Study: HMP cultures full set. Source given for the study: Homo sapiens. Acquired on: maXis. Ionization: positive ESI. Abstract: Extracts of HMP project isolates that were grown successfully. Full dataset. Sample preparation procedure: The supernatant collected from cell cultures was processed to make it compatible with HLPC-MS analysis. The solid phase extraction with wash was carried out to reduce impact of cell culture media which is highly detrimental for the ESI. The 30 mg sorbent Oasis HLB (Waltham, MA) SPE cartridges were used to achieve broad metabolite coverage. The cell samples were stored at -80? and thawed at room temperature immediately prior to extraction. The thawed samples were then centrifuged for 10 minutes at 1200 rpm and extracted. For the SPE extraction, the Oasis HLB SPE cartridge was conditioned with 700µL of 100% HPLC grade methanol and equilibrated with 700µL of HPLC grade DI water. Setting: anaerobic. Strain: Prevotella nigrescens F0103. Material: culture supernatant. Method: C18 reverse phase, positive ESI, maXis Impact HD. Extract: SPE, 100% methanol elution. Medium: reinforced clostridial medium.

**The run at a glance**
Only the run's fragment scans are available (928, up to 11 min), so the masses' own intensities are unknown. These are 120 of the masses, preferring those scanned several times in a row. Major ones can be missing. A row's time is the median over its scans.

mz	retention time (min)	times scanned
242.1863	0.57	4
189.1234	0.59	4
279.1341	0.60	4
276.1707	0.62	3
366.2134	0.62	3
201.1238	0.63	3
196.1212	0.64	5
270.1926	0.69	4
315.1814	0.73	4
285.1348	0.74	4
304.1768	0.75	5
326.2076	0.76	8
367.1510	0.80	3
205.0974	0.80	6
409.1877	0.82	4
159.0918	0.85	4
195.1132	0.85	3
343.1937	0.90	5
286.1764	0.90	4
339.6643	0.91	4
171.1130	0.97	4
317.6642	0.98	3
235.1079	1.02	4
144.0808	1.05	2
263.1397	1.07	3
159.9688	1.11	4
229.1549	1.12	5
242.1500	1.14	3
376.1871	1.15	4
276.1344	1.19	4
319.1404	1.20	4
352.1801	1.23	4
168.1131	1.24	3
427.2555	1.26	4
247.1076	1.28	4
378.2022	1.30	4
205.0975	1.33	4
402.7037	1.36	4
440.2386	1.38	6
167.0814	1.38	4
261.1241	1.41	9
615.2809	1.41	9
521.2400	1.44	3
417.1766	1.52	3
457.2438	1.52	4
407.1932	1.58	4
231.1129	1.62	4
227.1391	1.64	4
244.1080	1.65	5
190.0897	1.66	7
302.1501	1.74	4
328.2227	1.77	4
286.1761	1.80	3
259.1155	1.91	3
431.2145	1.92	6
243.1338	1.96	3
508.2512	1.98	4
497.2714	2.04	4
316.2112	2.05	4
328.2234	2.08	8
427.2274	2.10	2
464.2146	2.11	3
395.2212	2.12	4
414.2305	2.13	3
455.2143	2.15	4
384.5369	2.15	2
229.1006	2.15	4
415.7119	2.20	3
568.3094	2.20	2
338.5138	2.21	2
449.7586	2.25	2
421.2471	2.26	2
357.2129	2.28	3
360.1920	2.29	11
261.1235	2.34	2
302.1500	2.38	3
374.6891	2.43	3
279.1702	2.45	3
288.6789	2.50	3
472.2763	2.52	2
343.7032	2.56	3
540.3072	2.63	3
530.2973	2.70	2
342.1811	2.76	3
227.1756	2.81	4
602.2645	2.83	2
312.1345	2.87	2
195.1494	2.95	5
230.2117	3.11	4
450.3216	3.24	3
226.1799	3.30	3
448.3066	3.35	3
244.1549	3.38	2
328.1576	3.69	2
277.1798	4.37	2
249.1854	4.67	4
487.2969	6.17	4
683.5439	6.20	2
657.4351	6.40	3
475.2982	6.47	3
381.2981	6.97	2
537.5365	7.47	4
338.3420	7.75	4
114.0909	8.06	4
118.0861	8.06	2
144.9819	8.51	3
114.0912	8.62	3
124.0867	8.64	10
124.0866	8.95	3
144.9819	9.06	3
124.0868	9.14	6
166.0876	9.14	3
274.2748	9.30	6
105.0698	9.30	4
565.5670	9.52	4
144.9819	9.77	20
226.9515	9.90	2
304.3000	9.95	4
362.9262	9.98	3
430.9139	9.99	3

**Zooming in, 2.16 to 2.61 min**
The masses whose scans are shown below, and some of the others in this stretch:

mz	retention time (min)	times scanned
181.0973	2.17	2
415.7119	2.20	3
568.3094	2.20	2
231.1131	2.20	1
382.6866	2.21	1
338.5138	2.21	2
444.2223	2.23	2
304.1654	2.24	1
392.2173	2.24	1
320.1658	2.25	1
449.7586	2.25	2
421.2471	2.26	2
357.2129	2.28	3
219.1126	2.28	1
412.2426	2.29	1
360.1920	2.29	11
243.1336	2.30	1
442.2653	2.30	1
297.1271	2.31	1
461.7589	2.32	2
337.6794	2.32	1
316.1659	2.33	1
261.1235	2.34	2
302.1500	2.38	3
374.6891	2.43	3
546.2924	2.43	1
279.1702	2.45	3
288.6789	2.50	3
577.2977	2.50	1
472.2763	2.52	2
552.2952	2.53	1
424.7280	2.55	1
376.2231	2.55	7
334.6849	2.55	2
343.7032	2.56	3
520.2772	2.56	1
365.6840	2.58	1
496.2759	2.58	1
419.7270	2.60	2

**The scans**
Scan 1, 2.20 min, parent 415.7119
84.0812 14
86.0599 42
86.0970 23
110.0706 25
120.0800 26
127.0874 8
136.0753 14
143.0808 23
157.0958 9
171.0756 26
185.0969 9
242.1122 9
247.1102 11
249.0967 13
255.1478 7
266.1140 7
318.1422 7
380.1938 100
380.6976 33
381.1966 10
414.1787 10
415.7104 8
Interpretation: Low-mass fragments fit 143.0808 C6H11N2O2+, 127.0874 C6H11N2O+, 86.0970 C5H12N+, 86.0599 C4H8NO+, 84.0812 C5H10N+. Possible markers: 86.0970 (leucine or isoleucine immonium). No formula scored well. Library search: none.

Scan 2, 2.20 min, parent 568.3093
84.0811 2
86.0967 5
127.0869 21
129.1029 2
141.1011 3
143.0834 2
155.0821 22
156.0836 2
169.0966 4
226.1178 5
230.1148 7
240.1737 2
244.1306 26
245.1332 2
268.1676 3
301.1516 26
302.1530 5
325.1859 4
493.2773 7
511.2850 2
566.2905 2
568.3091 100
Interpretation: Likely formula C25H41N7O8 ([M+H]+, ion C25H42N7O8+). Confidence 0.75. Class: Polypeptides.
Annotated peaks: 84.0811 C5H10N+; 86.0967 C5H12N+; 127.0869 C6H11N2O+; 129.1029 C6H13N2O+; 141.1011 C7H13N2O+; 155.0821 C7H11N2O2+; 169.0966 C8H13N2O2+; 226.1178 C10H16N3O3+; 240.1737 C17H22N+; 493.2773 C23H37N6O6+ (loss of C2H5NO2); 511.2850 C23H39N6O7+ (loss of C2H3NO); 568.3091 C25H42N7O8+ (precursor)

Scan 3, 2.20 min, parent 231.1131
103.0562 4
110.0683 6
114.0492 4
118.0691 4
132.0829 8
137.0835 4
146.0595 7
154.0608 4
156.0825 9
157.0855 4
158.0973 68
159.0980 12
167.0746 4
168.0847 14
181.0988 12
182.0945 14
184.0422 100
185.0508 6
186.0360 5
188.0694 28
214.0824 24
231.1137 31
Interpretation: Likely formula C13H14N2O2 ([M+H]+, ion C13H15N2O2+). Some main peaks are unassigned, so the spectrum may be mixed.

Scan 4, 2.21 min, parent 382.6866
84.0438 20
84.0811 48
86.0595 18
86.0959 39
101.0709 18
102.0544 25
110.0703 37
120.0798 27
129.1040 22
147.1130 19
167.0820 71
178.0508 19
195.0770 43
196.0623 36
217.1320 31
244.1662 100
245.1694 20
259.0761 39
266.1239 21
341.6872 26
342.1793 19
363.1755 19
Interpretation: Low-mass fragments fit 102.0544 C4H8NO2+, 101.0709 C4H9N2O+, 86.0959 C5H12N+, 86.0595 C4H8NO+, 84.0811 C5H10N+. Possible markers: 86.0959 (leucine or isoleucine immonium), 84.0811 (lysine or pipecolate immonium). No formula scored well. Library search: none.

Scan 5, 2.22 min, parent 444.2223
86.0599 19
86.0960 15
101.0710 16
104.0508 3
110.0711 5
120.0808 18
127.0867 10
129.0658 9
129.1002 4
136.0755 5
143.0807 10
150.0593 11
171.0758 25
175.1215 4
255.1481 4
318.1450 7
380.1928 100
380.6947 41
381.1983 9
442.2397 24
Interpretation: Low-mass fragments fit 101.0710 C4H9N2O+, 86.0960 C5H12N+, 86.0599 C4H8NO+. No formula scored well. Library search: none.

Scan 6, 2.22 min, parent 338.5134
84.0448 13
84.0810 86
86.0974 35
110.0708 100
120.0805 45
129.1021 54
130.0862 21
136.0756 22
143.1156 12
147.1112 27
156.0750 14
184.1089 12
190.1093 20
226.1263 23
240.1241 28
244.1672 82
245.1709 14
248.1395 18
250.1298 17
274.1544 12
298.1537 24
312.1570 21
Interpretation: Low-mass fragments fit 86.0974 C5H12N+, 84.0810 C5H10N+, 84.0448 C4H6NO+. Possible markers: 86.0974 (leucine or isoleucine immonium), 84.0810 (lysine or pipecolate immonium). No formula scored well. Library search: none.

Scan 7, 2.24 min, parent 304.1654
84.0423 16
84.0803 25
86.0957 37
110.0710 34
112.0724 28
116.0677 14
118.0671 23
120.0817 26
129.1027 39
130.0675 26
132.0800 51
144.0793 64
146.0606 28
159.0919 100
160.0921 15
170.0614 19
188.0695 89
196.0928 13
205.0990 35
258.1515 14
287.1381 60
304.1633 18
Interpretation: Tentatively tryptophylvaline, CC(C)C(NC(=O)C(N)Cc1c[nH]c2ccccc12)C(=O)O or a related isomer (C16H21N3O3, [M+H]+). Confidence 0.52. Class: Carboxylic acids and derivatives.
Annotated peaks: 84.0803 C5H10N+; 86.0957 C5H12N+; 110.0710 C5H8N3+; 129.1027 C6H13N2O+; 132.0800 C9H10N+; 146.0606 C9H8NO+; 159.0919 C10H11N2+; 188.0695 C11H10NO2+; 287.1381 C16H19N2O3+ (loss of NH3); 304.1633 C16H22N3O3+ (precursor)

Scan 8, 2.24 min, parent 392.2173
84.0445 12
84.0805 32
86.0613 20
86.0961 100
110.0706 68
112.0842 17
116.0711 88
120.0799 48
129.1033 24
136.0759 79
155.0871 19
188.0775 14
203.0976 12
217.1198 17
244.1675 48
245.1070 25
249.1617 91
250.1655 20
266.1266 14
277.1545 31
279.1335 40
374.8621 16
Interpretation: Tentative composition C20H30N3O5+. Confidence 0.58.
Candidates for C20H29N3O5 [M+H]+, with the chance of each: Leu-Tyr-Pro, CC(C)CC(N)C(=O)NC(Cc1ccc(O)cc1)C(=O)N1CCCC1C(=O)O: 18%; Ile-Tyr-Pro, CCC(C)C(N)C(=O)NC(Cc1ccc(O)cc1)C(=O)N1CCCC1C(=O)O: 10%; Tyr-Ile-Pro, CCC(C)C(NC(=O)C(N)Cc1ccc(O)cc1)C(=O)N1CCCC1C(=O)O: 3%; none of these: 69%
Annotated peaks: 84.0445 C4H6NO+; 84.0805 C5H10N+; 86.0961 C5H12N+; 110.0706 C5H8N3+; 116.0711 C5H10NO2+; 129.1033 C6H13N2O+; 136.0759 C8H10NO+; 217.1198 C12H15N3O+•; 244.1675 C16H22NO+; 245.1070 C17H13N2+; 249.1617 C19H21+; 266.1266 C13H18N2O4+•; 277.1545 C15H21N2O3+; 279.1335 C14H19N2O4+

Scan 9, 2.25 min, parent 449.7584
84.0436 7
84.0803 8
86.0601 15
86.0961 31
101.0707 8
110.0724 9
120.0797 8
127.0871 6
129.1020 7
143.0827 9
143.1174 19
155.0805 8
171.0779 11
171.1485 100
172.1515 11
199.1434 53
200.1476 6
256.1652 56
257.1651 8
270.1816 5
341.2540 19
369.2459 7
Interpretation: Low-mass fragments fit 127.0871 C6H11N2O+, 101.0707 C4H9N2O+, 86.0961 C5H12N+, 86.0601 C4H8NO+, 84.0803 C5H10N+. Possible markers: 86.0961 (leucine or isoleucine immonium). No formula scored well. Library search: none.

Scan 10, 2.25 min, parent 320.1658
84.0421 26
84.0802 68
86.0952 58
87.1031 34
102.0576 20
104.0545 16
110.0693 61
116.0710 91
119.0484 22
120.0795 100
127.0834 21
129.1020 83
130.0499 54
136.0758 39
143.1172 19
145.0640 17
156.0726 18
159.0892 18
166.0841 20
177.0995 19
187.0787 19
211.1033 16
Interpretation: Low-mass fragments fit 130.0499 C5H8NO3+, 116.0710 C5H10NO2+, 86.0952 C5H12N+, 84.0802 C5H10N+. Possible markers: 86.0952 (leucine or isoleucine immonium), 84.0802 (lysine or pipecolate immonium). No formula scored well. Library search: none.

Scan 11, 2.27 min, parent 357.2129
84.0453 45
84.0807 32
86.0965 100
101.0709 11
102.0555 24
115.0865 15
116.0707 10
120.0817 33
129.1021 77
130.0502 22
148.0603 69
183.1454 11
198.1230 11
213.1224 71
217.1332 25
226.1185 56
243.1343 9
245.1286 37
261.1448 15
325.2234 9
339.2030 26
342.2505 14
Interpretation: Likely formula C16H28N4O5 ([M+H]+, ion C16H29N4O5+). Confidence 0.83.
Annotated peaks: 84.0453 C4H6NO+; 84.0807 C5H10N+; 86.0965 C5H12N+; 101.0709 C4H9N2O+; 102.0555 C4H8NO2+; 115.0865 C5H11N2O+; 116.0707 C5H10NO2+; 129.1021 C6H13N2O+; 130.0502 C5H8NO3+; 148.0603 C5H10NO4+; 198.1230 C9H16N3O2+; 213.1224 C10H17N2O3+; 217.1332 C13H17N2O+; 226.1185 C10H16N3O3+; 243.1343 C11H19N2O4+; 245.1286 C14H17N2O2+; 261.1448 C11H21N2O5+ (loss of C5H8N2); 339.2030 C16H27N4O4+ (loss of H2O)

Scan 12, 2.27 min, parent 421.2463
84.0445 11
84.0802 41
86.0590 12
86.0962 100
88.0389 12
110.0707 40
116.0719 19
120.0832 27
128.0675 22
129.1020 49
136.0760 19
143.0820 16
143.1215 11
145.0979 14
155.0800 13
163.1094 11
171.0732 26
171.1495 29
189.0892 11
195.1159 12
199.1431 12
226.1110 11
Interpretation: Low-mass fragments fit 88.0389 C3H6NO2+, 86.0962 C5H12N+, 86.0590 C4H8NO+, 84.0802 C5H10N+, 84.0445 C4H6NO+. Possible markers: 86.0962 (leucine or isoleucine immonium), 84.0802 (lysine or pipecolate immonium). No formula scored well. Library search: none.

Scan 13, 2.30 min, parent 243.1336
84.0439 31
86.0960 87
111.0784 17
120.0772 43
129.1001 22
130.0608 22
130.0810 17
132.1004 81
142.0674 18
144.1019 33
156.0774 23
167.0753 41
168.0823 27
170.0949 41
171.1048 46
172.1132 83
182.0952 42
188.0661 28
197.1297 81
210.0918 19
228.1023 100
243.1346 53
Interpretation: Ion formula C11H19N2O4+; adduct and structure open. This scan alone may not settle the call. Some main peaks are unassigned, so the spectrum may be mixed.

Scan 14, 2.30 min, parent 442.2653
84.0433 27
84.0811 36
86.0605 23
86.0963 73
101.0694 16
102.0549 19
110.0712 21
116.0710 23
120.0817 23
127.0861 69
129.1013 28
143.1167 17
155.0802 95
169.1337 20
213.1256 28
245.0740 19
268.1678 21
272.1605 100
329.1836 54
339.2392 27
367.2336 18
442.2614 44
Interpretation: Tentative composition C20H36N5O6+. Confidence 0.52.
Candidates for C20H35N5O6 [M+H]+, with the chance of each: CC(C)CC(N)C(=O)N1CCCC1C(=O)NCC(=O)NC(C(=O)NCC(=O)O)C(C)C: 13%; CCC(C)C(N)C(=O)NCC(=O)N1CCCC1C(=O)NCC(=O)NC(C(=O)O)C(C)C (in silico): 5%; none of these: 82%
Annotated peaks: 84.0811 C5H10N+; 86.0605 C4H8NO+; 86.0963 C5H12N+; 102.0549 C4H8NO2+; 110.0712 C5H8N3+; 116.0710 C5H10NO2+; 127.0861 C6H11N2O+; 129.1013 C6H13N2O+; 169.1337 C9H17N2O+; 245.0740 C7H11N5O5+•; 268.1678 C18H22NO+; 272.1605 C12H22N3O4+; 339.2392 C17H31N4O3+; 367.2336 C18H31N4O4+ (loss of C2H5NO2); 442.2614 C20H36N5O6+ (precursor)

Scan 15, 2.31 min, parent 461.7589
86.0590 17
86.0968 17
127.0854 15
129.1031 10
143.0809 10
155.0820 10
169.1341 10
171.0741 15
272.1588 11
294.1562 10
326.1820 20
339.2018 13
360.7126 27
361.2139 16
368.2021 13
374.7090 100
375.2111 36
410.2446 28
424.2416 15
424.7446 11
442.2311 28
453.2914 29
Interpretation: Low-mass fragments fit 169.1341 C9H17N2O+, 143.0809 C6H11N2O2+, 129.1031 C6H13N2O+, 86.0968 C5H12N+, 86.0590 C4H8NO+. Possible markers: 86.0968 (leucine or isoleucine immonium). No formula scored well. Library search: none.

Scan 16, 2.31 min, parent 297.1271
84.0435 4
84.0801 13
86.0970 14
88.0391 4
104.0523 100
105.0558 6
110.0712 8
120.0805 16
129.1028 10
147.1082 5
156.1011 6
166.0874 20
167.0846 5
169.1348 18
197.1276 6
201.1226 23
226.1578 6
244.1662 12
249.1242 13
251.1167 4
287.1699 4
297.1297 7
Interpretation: Likely formula C14H20N2O3S ([M+H]+, ion C14H21N2O3S+). Confidence 0.77. Class: Carboxylic acids and derivatives. This scan alone may not settle the call.
Annotated peaks: 84.0801 C5H10N+; 86.0970 C5H12N+; 88.0391 C3H6NO2+; 104.0523 C4H10NS+; 129.1028 C6H13N2O+; 156.1011 C8H14NO2+; 197.1276 C10H17N2O2+ (loss of C4H4OS); 201.1226 C9H17N2O3+ (loss of C5H4S); 249.1242 C13H17N2O3+ (loss of CH4S); 297.1297 C14H21N2O3S+ (precursor)

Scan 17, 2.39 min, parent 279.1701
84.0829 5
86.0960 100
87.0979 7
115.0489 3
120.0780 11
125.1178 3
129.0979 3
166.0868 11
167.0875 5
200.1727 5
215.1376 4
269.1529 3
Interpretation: Likely formula C15H22N2O3 ([M+H]+, ion C15H23N2O3+). Confidence 0.97. Class: Carboxylic acids and derivatives.
Candidates for C15H22N2O3 [M+H]+, with the chance of each: H-Leu-Phe-OH, CC(C)CC(N)C(=O)NC(Cc1ccccc1)C(=O)O: 14%; H-Ile-Phe, CCC(C)C(N)C(=O)NC(Cc1ccccc1)C(=O)O: 10%; none of these: 76%
Annotated peaks: 86.0960 C5H12N+; 166.0868 C9H12NO2+; 215.1376 C10H19N2O3+ (loss of C5H4)

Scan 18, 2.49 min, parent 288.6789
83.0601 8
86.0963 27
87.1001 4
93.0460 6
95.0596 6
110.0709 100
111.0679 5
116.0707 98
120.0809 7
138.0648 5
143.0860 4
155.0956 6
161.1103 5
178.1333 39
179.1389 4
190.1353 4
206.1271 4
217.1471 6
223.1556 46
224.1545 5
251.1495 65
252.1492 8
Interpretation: Low-mass fragments fit 86.0963 C5H12N+, 83.0601 C4H7N2+. Possible markers: 86.0963 (leucine or isoleucine immonium). No formula scored well. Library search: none.

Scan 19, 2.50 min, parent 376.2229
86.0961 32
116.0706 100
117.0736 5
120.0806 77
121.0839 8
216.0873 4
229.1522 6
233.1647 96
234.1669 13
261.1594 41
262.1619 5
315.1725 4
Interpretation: Likely formula C20H29N3O4 ([M+H]+, ion C20H30N3O4+). Confidence 1.00. Class: Carboxylic acids and derivatives.
Candidates for C20H29N3O4 [M+H]+, with the chance of each: Phe-Ile-Pro, CCC(C)C(NC(=O)C(N)Cc1ccccc1)C(=O)N1CCCC1C(=O)O: 9%; Phe-Leu-Pro, CC(C)CC(NC(=O)C(N)Cc1ccccc1)C(=O)N1CCCC1C(=O)O: 6%; none of these: 85%
Annotated peaks: 86.0961 C5H12N+; 116.0706 C5H10NO2+; 233.1647 C14H21N2O+; 261.1594 C15H21N2O2+

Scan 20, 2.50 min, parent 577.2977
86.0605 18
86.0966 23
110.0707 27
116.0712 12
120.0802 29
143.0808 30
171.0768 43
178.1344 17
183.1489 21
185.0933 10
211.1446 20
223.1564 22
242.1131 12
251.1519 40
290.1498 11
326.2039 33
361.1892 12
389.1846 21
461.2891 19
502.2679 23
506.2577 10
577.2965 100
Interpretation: Likely formula C27H40N6O8 ([M+H]+, ion C27H41N6O8+). This scan alone may not settle the call. Confidence 0.81.
Annotated peaks: 86.0605 C4H8NO+; 86.0966 C5H12N+; 110.0707 C5H8N3+; 116.0712 C5H10NO2+; 143.0808 C6H11N2O2+; 171.0768 C7H11N2O3+; 178.1344 C10H16N3+; 183.1489 C10H19N2O+; 185.0933 C11H11N3+•; 211.1446 C11H19N2O2+; 242.1131 C10H16N3O4+; 290.1498 C15H20N3O3+; 326.2039 C11H28N5O6+; 361.1892 C18H25N4O4+; 389.1846 C24H25N2O3+; 461.2891 C23H37N6O4+; 502.2679 C25H36N5O6+ (loss of C2H5NO2); 506.2577 C24H36N5O7+ (loss of C3H5NO); 577.2965 C27H41N6O8+ (precursor)

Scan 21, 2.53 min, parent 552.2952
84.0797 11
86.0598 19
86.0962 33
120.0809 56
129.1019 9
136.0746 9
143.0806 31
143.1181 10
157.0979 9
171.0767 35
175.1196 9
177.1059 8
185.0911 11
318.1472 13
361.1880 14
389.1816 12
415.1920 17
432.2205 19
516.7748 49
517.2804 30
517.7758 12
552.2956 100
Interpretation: Low-mass fragments fit 86.0962 C5H12N+, 86.0598 C4H8NO+, 84.0797 C5H10N+. Possible markers: 86.0962 (leucine or isoleucine immonium), 84.0797 (lysine or pipecolate immonium). No formula scored well. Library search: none.

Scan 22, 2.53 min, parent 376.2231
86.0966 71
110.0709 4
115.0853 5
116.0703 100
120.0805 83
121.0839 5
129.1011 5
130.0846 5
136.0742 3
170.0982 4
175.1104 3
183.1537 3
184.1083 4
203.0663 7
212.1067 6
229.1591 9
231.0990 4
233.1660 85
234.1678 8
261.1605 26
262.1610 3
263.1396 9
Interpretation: Tentatively Leu-Phe-Pro, CC(C)CC(N)C(=O)NC(Cc1ccccc1)C(=O)N1CCCC1C(=O)O or a related isomer (C20H29N3O4, [M+H]+). Confidence 0.52.
Candidates for C20H29N3O4 [M+H]+, with the chance of each: Leu-Phe-Pro, CC(C)CC(N)C(=O)NC(Cc1ccccc1)C(=O)N1CCCC1C(=O)O: 25%; Ile-Phe-Pro, CCC(C)C(N)C(=O)NC(Cc1ccccc1)C(=O)N1CCCC1C(=O)O: 9%; Phe-Leu-Pro, CC(C)CC(NC(=O)C(N)Cc1ccccc1)C(=O)N1CCCC1C(=O)O: 4%; Phe-Ile-Pro, CCC(C)C(NC(=O)C(N)Cc1ccccc1)C(=O)N1CCCC1C(=O)O: 4%; none of these: 58%
Annotated peaks: 86.0966 C5H12N+; 110.0709 C5H8N3+; 115.0853 C5H11N2O+; 116.0703 C5H10NO2+; 129.1011 C6H13N2O+; 184.1083 C8H14N3O2+; 212.1067 C14H14NO+; 229.1591 C16H21O+; 233.1660 C14H21N2O+; 261.1605 C15H21N2O2+; 263.1396 C14H19N2O3+

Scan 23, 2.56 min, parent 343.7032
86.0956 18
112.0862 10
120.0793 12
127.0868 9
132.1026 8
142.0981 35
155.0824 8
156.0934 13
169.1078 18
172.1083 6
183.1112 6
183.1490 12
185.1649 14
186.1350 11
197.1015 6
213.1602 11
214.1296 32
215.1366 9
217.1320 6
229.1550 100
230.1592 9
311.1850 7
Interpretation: Low-mass fragments fit 132.1026 C6H14NO2+, 86.0956 C5H12N+. Possible markers: 86.0956 (leucine or isoleucine immonium). No formula scored well. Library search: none.

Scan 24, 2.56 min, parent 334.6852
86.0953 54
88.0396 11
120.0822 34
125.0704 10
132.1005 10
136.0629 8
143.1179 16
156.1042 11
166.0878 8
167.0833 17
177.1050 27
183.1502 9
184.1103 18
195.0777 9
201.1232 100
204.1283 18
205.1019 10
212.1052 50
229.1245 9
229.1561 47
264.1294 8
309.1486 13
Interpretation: Low-mass fragments fit 88.0396 C3H6NO2+, 86.0953 C5H12N+. Possible markers: 86.0953 (leucine or isoleucine immonium). No formula scored well. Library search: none.

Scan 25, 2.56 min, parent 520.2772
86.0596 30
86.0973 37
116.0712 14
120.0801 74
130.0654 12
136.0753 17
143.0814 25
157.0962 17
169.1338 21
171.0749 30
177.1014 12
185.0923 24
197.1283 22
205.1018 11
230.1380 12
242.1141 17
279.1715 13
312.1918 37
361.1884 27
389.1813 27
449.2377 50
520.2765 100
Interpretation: Low-mass fragments fit 130.0654 C9H8N+, 116.0712 C5H10NO2+, 86.0973 C5H12N+, 86.0596 C4H8NO+. Possible markers: 130.0654 (indole methylene), 86.0973 (leucine or isoleucine immonium). No formula scored well. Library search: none.

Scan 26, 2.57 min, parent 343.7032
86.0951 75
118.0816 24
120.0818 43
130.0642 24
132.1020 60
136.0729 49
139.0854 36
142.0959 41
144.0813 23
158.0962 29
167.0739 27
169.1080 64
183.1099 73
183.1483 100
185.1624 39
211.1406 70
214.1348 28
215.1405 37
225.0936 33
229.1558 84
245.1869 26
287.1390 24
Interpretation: Low-mass fragments fit 86.0951 C5H12N+. Possible markers: 86.0951 (leucine or isoleucine immonium). No formula scored well. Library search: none.

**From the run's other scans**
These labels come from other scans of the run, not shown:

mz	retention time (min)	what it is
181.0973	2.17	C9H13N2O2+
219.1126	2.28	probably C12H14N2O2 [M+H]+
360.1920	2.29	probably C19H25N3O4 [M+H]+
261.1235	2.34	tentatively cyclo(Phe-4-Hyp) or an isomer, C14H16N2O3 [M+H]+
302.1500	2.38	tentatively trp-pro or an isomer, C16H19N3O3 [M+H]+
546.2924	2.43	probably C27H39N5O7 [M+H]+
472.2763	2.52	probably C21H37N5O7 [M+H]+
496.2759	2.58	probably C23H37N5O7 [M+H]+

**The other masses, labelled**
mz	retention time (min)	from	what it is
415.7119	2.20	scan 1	unlabelled
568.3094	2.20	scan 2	probably C25H41N7O8 [M+H]+
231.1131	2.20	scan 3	probably C13H14N2O2 [M+H]+ (the spectrum may be mixed)
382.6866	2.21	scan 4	unlabelled
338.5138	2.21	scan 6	unlabelled
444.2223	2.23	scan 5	unlabelled
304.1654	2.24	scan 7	tentatively tryptophylvaline or an isomer, C16H21N3O3 [M+H]+
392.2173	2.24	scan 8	tentatively C20H30N3O5+
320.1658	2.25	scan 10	unlabelled
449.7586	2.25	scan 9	unlabelled
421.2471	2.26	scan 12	unlabelled
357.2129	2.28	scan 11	probably C16H28N4O5 [M+H]+
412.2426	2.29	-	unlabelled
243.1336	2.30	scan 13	probably C11H19N2O4+ (the spectrum may be mixed)
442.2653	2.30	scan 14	tentatively C20H36N5O6+
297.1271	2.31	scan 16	probably C14H20N2O3S [M+H]+
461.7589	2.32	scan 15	unlabelled
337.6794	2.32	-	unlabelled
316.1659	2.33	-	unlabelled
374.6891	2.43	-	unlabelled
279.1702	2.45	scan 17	probably C15H22N2O3 [M+H]+
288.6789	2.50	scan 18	unlabelled
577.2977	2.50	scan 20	probably C27H40N6O8 [M+H]+
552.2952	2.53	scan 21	unlabelled
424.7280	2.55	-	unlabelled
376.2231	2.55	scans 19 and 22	tentatively Leu-Phe-Pro or an isomer, C20H29N3O4 [M+H]+
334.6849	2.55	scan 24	unlabelled
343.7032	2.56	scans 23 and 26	unlabelled
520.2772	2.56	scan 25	unlabelled
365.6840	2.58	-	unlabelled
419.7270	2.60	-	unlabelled